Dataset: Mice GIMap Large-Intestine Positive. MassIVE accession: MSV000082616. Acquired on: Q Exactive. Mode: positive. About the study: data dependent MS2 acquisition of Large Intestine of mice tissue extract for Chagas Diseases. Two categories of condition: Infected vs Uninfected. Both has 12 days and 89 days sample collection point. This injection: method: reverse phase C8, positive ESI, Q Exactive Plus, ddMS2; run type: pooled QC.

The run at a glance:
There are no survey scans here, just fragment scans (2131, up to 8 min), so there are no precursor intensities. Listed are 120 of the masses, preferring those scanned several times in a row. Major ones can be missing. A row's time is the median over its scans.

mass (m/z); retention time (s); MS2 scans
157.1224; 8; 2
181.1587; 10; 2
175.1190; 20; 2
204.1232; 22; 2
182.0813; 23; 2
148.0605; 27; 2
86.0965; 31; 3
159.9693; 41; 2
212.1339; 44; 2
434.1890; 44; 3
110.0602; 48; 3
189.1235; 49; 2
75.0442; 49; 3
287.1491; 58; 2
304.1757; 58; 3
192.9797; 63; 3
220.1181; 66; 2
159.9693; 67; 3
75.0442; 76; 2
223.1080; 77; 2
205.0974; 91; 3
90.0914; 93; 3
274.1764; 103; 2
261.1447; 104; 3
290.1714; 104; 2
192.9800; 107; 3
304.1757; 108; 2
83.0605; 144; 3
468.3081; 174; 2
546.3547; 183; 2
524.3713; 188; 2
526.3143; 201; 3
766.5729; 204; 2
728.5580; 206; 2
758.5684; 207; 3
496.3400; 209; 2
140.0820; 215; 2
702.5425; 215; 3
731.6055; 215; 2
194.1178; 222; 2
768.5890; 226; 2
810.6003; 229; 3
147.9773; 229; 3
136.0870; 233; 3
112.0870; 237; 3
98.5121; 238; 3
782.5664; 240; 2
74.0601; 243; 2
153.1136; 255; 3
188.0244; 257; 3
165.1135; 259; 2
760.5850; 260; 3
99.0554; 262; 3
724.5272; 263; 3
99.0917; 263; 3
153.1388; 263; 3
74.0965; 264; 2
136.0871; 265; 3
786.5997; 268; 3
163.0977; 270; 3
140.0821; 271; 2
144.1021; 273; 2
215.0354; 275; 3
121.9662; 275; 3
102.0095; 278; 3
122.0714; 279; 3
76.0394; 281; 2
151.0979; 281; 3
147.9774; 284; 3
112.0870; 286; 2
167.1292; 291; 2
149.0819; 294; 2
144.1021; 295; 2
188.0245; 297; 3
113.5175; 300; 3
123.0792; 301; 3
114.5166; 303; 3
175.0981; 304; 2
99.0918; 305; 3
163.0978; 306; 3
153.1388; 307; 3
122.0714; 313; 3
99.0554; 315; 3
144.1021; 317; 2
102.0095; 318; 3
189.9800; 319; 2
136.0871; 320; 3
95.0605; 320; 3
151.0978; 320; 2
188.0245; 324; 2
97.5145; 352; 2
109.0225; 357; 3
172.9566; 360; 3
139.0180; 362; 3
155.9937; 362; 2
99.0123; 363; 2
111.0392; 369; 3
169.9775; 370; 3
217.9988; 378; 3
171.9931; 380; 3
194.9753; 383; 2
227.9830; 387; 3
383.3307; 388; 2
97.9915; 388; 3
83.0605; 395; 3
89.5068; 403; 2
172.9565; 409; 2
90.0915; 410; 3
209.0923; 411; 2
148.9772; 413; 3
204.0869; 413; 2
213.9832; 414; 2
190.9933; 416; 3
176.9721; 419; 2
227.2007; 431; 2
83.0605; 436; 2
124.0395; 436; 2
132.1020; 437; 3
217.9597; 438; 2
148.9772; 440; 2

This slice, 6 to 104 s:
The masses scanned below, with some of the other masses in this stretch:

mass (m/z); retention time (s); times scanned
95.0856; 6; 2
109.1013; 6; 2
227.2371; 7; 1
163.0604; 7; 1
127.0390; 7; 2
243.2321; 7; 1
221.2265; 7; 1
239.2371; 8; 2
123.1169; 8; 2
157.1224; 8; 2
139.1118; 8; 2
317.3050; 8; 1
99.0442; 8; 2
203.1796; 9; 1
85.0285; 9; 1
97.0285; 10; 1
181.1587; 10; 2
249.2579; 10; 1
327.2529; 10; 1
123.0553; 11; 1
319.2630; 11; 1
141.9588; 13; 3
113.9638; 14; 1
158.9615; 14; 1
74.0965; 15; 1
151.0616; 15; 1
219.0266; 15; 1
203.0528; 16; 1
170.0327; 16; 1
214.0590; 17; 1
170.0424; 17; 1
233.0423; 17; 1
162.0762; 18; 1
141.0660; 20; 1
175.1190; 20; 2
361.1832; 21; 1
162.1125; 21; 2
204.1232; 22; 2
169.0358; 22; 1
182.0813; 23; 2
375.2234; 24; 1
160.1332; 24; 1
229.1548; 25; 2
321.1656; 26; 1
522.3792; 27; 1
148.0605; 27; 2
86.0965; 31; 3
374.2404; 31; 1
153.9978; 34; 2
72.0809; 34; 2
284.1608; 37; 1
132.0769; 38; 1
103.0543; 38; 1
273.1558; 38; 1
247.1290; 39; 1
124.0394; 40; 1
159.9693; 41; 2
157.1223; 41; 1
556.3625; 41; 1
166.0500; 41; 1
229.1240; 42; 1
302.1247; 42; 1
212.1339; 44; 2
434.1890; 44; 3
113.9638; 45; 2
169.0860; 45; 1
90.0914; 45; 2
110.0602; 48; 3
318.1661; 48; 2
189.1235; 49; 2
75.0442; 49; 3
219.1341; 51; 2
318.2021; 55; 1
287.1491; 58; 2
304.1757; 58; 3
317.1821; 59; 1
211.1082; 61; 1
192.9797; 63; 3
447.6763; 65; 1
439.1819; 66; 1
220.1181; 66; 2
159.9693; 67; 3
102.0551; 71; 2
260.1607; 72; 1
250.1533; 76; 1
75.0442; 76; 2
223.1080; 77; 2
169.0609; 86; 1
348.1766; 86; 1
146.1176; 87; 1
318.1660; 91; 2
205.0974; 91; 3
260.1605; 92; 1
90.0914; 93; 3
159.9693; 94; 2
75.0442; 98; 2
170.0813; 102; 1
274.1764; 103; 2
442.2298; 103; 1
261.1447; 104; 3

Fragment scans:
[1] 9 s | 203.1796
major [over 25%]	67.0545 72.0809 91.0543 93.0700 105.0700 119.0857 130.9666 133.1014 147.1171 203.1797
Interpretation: Losses from the precursor: C4H8 to 147.1171. Low-mass fragments fit 147.1171 C11H15+, 133.1014 C10H13+, 119.0857 C9H11+, 105.0700 C8H9+, 93.0700 C7H9+, 91.0543 C7H7+, 67.0545 C5H7+. No formula scored well. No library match.

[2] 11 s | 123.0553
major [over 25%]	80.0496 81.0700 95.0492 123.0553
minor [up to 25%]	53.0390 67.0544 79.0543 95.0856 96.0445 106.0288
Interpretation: Ion formula C6H7N2O+; adduct and structure open.

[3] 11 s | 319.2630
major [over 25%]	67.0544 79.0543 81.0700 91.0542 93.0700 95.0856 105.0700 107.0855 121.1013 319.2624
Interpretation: A weak lead: FA 20:3;O methyl ester, C21H36O3, [M+H-H2O]+.
Peak formulas, by exact mass:
- 67.0544 C5H7+
- 79.0543 C6H7+
- 81.0700 C6H9+
- 91.0542 C7H7+
- 93.0700 C7H9+
- 95.0856 C7H11+
- 105.0700 C8H9+
- 107.0855 C8H11+
- 121.1013 C9H13+
- 319.2624 C21H35O2+ precursor

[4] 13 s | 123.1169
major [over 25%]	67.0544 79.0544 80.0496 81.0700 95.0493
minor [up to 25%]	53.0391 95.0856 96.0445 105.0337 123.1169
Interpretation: Ion formula C9H15+; adduct and structure open.

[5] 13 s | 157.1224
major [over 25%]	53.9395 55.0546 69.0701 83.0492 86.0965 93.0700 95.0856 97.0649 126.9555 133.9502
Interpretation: Low-mass fragments fit 97.0649 C6H9O+, 95.0856 C7H11+, 86.0965 C5H12N+, 83.0492 C5H7O+, 69.0701 C5H9+, 55.0546 C4H7+. No formula scored well. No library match.

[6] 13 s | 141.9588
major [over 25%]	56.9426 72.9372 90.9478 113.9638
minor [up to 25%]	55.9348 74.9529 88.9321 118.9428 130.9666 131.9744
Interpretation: Likely inorganic or metal-containing ion.

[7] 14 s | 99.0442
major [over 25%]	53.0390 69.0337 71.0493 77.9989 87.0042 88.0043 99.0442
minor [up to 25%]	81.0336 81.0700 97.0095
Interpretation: Best ion formula, uncertain: C5H7O2+.

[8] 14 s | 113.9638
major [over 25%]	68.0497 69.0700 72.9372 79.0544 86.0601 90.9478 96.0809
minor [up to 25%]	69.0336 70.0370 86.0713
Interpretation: Reads as iron adduct ion (FeC2H4NO+).

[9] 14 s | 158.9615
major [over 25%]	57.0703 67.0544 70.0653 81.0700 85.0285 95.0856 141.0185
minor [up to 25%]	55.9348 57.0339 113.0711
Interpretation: Likely salt cluster ion. This scan alone may not settle the call.

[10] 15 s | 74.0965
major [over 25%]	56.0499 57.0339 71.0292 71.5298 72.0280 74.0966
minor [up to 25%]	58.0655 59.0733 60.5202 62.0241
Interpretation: Best ion formula, uncertain: C4H12N+. Some main peaks are unassigned, so the spectrum may be mixed.

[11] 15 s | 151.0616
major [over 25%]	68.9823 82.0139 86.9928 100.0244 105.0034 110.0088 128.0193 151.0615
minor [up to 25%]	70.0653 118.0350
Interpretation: Ion formula C6H7N4O+; adduct and structure open. This scan alone may not settle the call. Some main peaks are unassigned, so the spectrum may be mixed.

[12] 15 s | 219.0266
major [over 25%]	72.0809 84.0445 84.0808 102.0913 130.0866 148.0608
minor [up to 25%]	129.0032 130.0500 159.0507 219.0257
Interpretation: Low-mass fragments fit 130.0500 C5H8NO3+, 84.0445 C4H6NO+. No formula scored well. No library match.

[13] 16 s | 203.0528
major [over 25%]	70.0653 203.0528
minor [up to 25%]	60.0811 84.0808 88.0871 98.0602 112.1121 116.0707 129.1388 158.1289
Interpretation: Low-mass fragments fit 98.0602 C5H8NO+. No formula scored well. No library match.

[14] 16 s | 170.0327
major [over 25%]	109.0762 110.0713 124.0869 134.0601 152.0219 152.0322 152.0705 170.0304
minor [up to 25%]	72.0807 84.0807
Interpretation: Best ion formula, uncertain: C4H9KN3O2+. This ion alone may not settle the call.

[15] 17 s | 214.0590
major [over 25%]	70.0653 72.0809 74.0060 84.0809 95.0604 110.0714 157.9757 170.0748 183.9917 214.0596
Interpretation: Tentatively Citrulline, NC(=O)NCCCC(N)C(=O)O (C6H13N3O3, [M+K]+). This ion alone may not settle the call.
Peak formulas, by exact mass:
- 70.0653 C4H8N+
- 72.0809 C4H10N+
- 84.0809 C5H10N+
- 95.0604 C5H7N2+
- 110.0714 C5H8N3+
- 214.0596 C6H13KN3O3+ precursor

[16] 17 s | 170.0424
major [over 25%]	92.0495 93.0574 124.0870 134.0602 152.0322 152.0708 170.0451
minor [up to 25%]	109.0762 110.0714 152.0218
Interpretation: Ion formula C5H9NNaO4+; adduct and structure open.

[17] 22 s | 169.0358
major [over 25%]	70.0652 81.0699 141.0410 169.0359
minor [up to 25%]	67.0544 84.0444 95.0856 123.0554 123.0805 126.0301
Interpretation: Ion formula C5H5N4O3+; adduct and structure open.

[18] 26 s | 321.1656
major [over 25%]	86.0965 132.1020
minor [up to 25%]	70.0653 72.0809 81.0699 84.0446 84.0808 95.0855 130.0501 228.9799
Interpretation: Best ion formula, uncertain: C13H25N2O7+.
Peak formulas, by exact mass:
- 70.0653 C4H8N+
- 72.0809 C4H10N+
- 81.0699 C6H9+
- 84.0446 C4H6NO+
- 84.0808 C5H10N+
- 86.0965 C5H12N+
- 95.0855 C7H11+
- 130.0501 C5H8NO3+
- 132.1020 C6H14NO2+

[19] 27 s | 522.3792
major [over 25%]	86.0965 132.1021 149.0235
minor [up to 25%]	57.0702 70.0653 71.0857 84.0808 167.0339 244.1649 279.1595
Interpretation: Low-mass fragments fit 132.1021 C6H14NO2+, 86.0965 C5H12N+, 71.0857 C5H11+, 70.0653 C4H8N+, 57.0702 C4H9+. No formula scored well. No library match.

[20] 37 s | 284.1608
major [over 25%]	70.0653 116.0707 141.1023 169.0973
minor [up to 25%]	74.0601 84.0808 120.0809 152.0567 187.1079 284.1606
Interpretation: Likely Pro-Ala-Pro, CC(NC(=O)C1CCCN1)C(=O)N1CCCC1C(=O)O or a close isomer (C13H21N3O4, [M+H]+).
Peak formulas, by exact mass:
- 70.0653 C4H8N+
- 74.0601 C3H8NO+
- 116.0707 C5H10NO2+
- 141.1023 C7H13N2O+
- 169.0973 C8H13N2O2+
- 187.1079 C8H15N2O3+ (C5H7NO lost)
- 284.1606 C13H22N3O4+ precursor

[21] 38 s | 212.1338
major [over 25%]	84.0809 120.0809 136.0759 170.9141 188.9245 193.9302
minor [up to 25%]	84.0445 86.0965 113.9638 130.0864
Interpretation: No formula scored well. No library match.

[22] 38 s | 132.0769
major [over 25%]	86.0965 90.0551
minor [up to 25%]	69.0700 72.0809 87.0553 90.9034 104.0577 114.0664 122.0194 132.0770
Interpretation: Ion formula C4H10N3O2+; adduct and structure open. Some main peaks are unassigned, so the spectrum may be mixed.

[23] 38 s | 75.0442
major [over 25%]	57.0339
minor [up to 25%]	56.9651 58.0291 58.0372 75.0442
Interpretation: Ion C3H7O2+, likely [M+H]+ of C3H6O2; structure open.
Peak formulas, by exact mass:
- 57.0339 C3H5O+ (H2O lost)
- 75.0442 C3H7O2+ precursor
Ranked candidates:
- propionate, CCC(=O)O as [M+H]+ (0.21)
- Reuterin, O=CCCO as [M+H]+ (0.13)
- Hydroxyacetone, CC(=O)CO as [M+H]+ (0.11)
- Glycerol, OCC(O)CO as [M+H-H2O]+ (0.05)
- other (0.50)

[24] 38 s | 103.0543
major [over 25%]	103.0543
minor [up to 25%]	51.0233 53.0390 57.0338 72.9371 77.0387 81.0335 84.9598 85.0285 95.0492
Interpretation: Ion formula C8H7+; adduct and structure open.

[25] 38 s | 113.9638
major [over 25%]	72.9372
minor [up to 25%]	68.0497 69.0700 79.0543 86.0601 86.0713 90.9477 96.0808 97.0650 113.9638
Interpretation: Reads as iron adduct ion (FeC2H4NO+).

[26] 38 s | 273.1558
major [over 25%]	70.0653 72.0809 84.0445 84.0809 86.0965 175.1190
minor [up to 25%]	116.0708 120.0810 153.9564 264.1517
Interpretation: Best ion formula, uncertain: C11H21N4O4+.
Peak formulas, by exact mass:
- 70.0653 C4H8N+
- 72.0809 C4H10N+
- 84.0445 C4H6NO+
- 84.0809 C5H10N+
- 86.0965 C5H12N+
- 116.0708 C5H10NO2+
- 120.0810 C8H10N+
- 175.1190 C6H15N4O2+ (C5H6O2 lost)

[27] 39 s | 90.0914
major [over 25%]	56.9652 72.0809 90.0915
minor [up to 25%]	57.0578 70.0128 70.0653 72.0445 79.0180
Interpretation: Tentatively Dimethylethanolamine, CN(C)CCO or a related isomer (C4H11NO, [M+H]+). Likely class: Organonitrogen compounds.
Peak formulas, by exact mass:
- 72.0809 C4H10N+ (H2O lost)
- 90.0915 C4H12NO+ precursor
Ranked candidates for C4H11NO [M+H]+:
- Dimethylethanolamine, CN(C)CCO (0.49)
- other (0.51)

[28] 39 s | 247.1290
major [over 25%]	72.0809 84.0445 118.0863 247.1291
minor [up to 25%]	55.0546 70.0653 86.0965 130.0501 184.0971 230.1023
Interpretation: Tentatively gamma-glutamylvaline, CC(C)C(NC(=O)CCC(N)C(=O)O)C(=O)O (C10H18N2O5, [M+H]+).
Peak formulas, by exact mass:
- 55.0546 C4H7+
- 70.0653 C4H8N+
- 72.0809 C4H10N+
- 84.0445 C4H6NO+
- 86.0965 C5H12N+
- 118.0863 C5H12NO2+
- 130.0501 C5H8NO3+
- 184.0971 C9H14NO3+ (CH5NO2 lost)
- 230.1023 C10H16NO5+ (NH3 lost)
- 247.1291 C10H19N2O5+ precursor
Ranked candidates for C10H18N2O5 [M+H]+:
- gamma-glutamylvaline, CC(C)C(NC(=O)CCC(N)C(=O)O)C(=O)O (0.52)
- 2-amino-5-[[(1S)-1-carboxybutyl]amino]-5-oxopentanoic acid, CCCC(NC(=O)CCC(N)C(=O)O)C(=O)O (0.04)
- other (0.44)

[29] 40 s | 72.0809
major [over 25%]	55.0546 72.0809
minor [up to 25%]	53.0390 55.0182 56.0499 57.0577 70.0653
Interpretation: Ion formula C4H10N+; adduct and structure open. Possibly formed in the source.
Peak formulas, by exact mass:
- 55.0546 C4H7+ (NH3 lost)
- 56.0499 C3H6N+ (CH4 lost)
- 72.0809 C4H10N+ precursor

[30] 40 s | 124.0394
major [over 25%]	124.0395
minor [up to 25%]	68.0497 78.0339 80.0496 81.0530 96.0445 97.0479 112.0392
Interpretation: Likely nicotinic acid, O=C(O)c1cccnc1 or a close isomer (C6H5NO2, [M+H]+).
Peak formulas, by exact mass:
- 68.0497 C4H6N+ (C2O2 lost)
- 78.0339 C5H4N+ (CH2O2 lost)
- 80.0496 C5H6N+ (CO2 lost)
- 96.0445 C5H6NO+ (CO lost)
- 124.0395 C6H6NO2+ precursor
Ranked candidates for C6H5NO2 [M+H]+:
- nicotinic acid, O=C(O)c1cccnc1 (0.38)
- Isonicotinic acid, O=C(O)c1ccncc1 (0.07)
- 1,4-dihydrofuro[3,4-b]pyrrol-6-one, O=C1OCc2cc[nH]c21 (0.03)
- other (0.52)

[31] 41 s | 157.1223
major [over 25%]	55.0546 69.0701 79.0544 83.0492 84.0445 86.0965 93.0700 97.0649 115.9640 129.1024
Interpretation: Low-mass fragments fit 129.1024 C6H13N2O+, 97.0649 C6H9O+, 86.0965 C5H12N+, 84.0445 C4H6NO+, 83.0492 C5H7O+, 69.0701 C5H9+, 55.0546 C4H7+. No formula scored well. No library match.

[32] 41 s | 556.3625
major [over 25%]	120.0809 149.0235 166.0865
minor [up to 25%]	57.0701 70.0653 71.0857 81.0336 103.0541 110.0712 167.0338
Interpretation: Best ion formula, uncertain: C33H50NO6+.
Peak formulas, by exact mass:
- 57.0701 C4H9+
- 71.0857 C5H11+
- 120.0809 C8H10N+
- 149.0235 C8H5O3+
- 166.0865 C9H12NO2+
- 167.0338 C8H7O4+

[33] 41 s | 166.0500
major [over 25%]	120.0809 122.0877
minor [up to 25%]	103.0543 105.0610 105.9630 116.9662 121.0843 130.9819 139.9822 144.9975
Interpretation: Best ion formula, uncertain: C8H8NO3+. Some main peaks are unassigned, so the spectrum may be mixed.

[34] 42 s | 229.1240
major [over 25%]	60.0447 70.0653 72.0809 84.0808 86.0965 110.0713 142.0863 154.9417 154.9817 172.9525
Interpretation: Low-mass fragments fit 110.0713 C5H8N3+. No formula scored well. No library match.

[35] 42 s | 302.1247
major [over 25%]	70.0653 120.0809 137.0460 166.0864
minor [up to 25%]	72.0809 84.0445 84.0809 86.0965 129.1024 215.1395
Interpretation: Best ion formula, uncertain: C14H16N5O3+. Possibly formed in the source.
Peak formulas, by exact mass:
- 70.0653 C4H8N+
- 72.0809 C4H10N+
- 84.0445 C4H6NO+
- 84.0809 C5H10N+
- 120.0809 C8H10N+
- 137.0460 C5H5N4O+
- 166.0864 C9H12NO2+

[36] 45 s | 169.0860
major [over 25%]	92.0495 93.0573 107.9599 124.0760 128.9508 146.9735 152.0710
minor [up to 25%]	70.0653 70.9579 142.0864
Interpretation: Low-mass fragments fit 124.0760 C7H10NO+, 92.0495 C6H6N+. No formula scored well. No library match.

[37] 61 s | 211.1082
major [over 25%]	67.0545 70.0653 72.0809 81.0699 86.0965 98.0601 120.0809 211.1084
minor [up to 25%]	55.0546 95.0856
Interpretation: Best ion formula, uncertain: C10H15N2O3+.
Peak formulas, by exact mass:
- 55.0546 C4H7+
- 67.0545 C5H7+
- 70.0653 C4H8N+
- 72.0809 C4H10N+
- 81.0699 C6H9+
- 86.0965 C5H12N+
- 95.0856 C7H11+
- 98.0601 C5H8NO+
- 120.0809 C8H10N+ (C2H5NO3 lost)
- 211.1084 C10H15N2O3+ precursor
Ranked candidates for C10H14N2O3 [M+H]+:
- Aprobarbital, C=CCC1(C(C)C)C(=O)NC(=O)NC1=O (0.28)
- other (0.72)

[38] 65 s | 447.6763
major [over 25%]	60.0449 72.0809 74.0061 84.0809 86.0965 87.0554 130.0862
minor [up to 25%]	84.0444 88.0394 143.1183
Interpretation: Low-mass fragments fit 143.1183 C7H15N2O+, 130.0862 C6H12NO2+, 88.0394 C3H6NO2+, 87.0554 C3H7N2O+, 86.0965 C5H12N+, 84.0809 C5H10N+, 84.0444 C4H6NO+, 72.0809 C4H10N+, 60.0449 C2H6NO+. No formula scored well. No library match.

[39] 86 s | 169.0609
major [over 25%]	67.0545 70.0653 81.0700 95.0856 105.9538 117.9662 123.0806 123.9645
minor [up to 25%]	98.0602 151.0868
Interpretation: Low-mass fragments fit 98.0602 C5H8NO+, 81.0700 C6H9+, 70.0653 C4H8N+, 67.0545 C5H7+. No formula scored well. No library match.

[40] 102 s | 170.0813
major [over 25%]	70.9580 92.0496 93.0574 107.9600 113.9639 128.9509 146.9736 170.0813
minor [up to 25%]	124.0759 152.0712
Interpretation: Best ion formula, uncertain: C8H12NO3+. This ion alone may not settle the call.

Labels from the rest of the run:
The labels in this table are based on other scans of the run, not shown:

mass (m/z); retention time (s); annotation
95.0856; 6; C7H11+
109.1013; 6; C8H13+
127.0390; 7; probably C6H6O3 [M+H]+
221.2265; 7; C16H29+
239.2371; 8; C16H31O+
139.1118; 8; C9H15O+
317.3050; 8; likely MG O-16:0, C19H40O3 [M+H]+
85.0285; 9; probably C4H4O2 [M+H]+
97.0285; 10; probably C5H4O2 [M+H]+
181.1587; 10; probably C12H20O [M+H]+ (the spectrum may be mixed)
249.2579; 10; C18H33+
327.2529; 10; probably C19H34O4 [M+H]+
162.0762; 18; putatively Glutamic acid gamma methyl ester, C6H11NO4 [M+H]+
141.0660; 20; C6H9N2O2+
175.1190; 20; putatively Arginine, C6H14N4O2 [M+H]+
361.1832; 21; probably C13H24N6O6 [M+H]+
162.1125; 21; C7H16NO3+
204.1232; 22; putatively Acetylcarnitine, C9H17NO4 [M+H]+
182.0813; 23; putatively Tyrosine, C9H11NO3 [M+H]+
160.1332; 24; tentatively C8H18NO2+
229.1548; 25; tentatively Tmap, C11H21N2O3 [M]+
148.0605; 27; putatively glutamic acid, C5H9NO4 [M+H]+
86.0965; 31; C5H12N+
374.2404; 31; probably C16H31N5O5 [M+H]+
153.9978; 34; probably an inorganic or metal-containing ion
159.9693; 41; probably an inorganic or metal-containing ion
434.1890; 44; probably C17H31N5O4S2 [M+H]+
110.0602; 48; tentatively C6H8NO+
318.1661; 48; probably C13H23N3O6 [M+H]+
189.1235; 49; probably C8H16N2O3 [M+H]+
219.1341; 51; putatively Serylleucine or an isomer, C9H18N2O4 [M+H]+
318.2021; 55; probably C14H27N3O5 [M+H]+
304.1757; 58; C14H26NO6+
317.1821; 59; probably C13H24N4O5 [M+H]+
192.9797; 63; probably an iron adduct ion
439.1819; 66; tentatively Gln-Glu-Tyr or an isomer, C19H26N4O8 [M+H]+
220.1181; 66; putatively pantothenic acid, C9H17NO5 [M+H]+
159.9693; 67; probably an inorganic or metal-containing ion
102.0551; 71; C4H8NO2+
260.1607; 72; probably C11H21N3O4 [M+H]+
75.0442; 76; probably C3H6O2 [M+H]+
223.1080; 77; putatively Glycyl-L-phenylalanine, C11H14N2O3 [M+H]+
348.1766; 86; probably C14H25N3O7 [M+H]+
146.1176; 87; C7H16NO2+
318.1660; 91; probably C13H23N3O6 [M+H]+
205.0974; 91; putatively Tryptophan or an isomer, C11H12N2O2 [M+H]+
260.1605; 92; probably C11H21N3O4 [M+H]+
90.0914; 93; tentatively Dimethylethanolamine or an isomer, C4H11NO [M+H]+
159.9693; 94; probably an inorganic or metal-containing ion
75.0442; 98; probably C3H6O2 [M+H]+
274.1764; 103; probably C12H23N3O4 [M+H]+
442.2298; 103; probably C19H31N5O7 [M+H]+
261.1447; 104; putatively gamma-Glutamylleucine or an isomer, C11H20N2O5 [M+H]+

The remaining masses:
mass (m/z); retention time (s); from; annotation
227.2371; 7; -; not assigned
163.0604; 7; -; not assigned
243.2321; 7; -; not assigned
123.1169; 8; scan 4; probably C9H15+
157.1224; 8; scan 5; not assigned
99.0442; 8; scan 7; tentatively C5H7O2+
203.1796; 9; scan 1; not assigned
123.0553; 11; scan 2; probably C6H7N2O+
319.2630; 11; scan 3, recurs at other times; tentatively FA 20:3;O methyl ester, C21H36O3 [M+H-H2O]+ (perhaps background, or a peak's tail)
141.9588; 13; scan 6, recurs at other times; probably an inorganic or metal-containing ion (perhaps background, or a peak's tail)
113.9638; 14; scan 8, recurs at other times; probably an iron adduct ion (perhaps background, or a peak's tail)
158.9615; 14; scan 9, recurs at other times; probably a salt cluster ion (perhaps background, or a peak's tail)
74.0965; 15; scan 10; tentatively C4H12N+ (the spectrum may be mixed)
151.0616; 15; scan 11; probably C6H7N4O+ (the spectrum may be mixed)
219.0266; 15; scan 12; not assigned
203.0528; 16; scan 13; not assigned
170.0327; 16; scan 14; tentatively C4H9KN3O2+
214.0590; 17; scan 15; tentatively Citrulline, C6H13N3O3 [M+K]+
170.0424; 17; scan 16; probably C5H9NNaO4+
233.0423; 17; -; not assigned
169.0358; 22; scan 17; probably C5H5N4O3+
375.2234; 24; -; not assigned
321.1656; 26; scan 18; tentatively C13H25N2O7+
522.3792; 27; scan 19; not assigned
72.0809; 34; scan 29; C4H10N+
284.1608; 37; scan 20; likely Pro-Ala-Pro or an isomer, C13H21N3O4 [M+H]+
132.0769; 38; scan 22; probably C4H10N3O2+ (the spectrum may be mixed)
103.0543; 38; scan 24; probably C8H7+
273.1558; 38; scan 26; tentatively C11H21N4O4+
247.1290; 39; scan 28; tentatively gamma-glutamylvaline, C10H18N2O5 [M+H]+
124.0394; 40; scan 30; likely nicotinic acid or an isomer, C6H5NO2 [M+H]+
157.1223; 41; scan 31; not assigned
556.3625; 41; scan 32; tentatively C33H50NO6+
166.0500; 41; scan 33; tentatively C8H8NO3+ (the spectrum may be mixed)
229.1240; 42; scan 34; not assigned
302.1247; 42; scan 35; tentatively C14H16N5O3+
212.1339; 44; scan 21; not assigned
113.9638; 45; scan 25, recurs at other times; probably an iron adduct ion (perhaps background, or a peak's tail)
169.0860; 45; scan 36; not assigned
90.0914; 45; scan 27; tentatively Dimethylethanolamine or an isomer, C4H11NO [M+H]+
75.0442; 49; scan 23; probably C3H6O2 [M+H]+
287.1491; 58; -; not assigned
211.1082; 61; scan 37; tentatively C10H15N2O3+
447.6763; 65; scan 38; not assigned
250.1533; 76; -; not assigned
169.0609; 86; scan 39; not assigned
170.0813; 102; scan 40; tentatively C8H12NO3+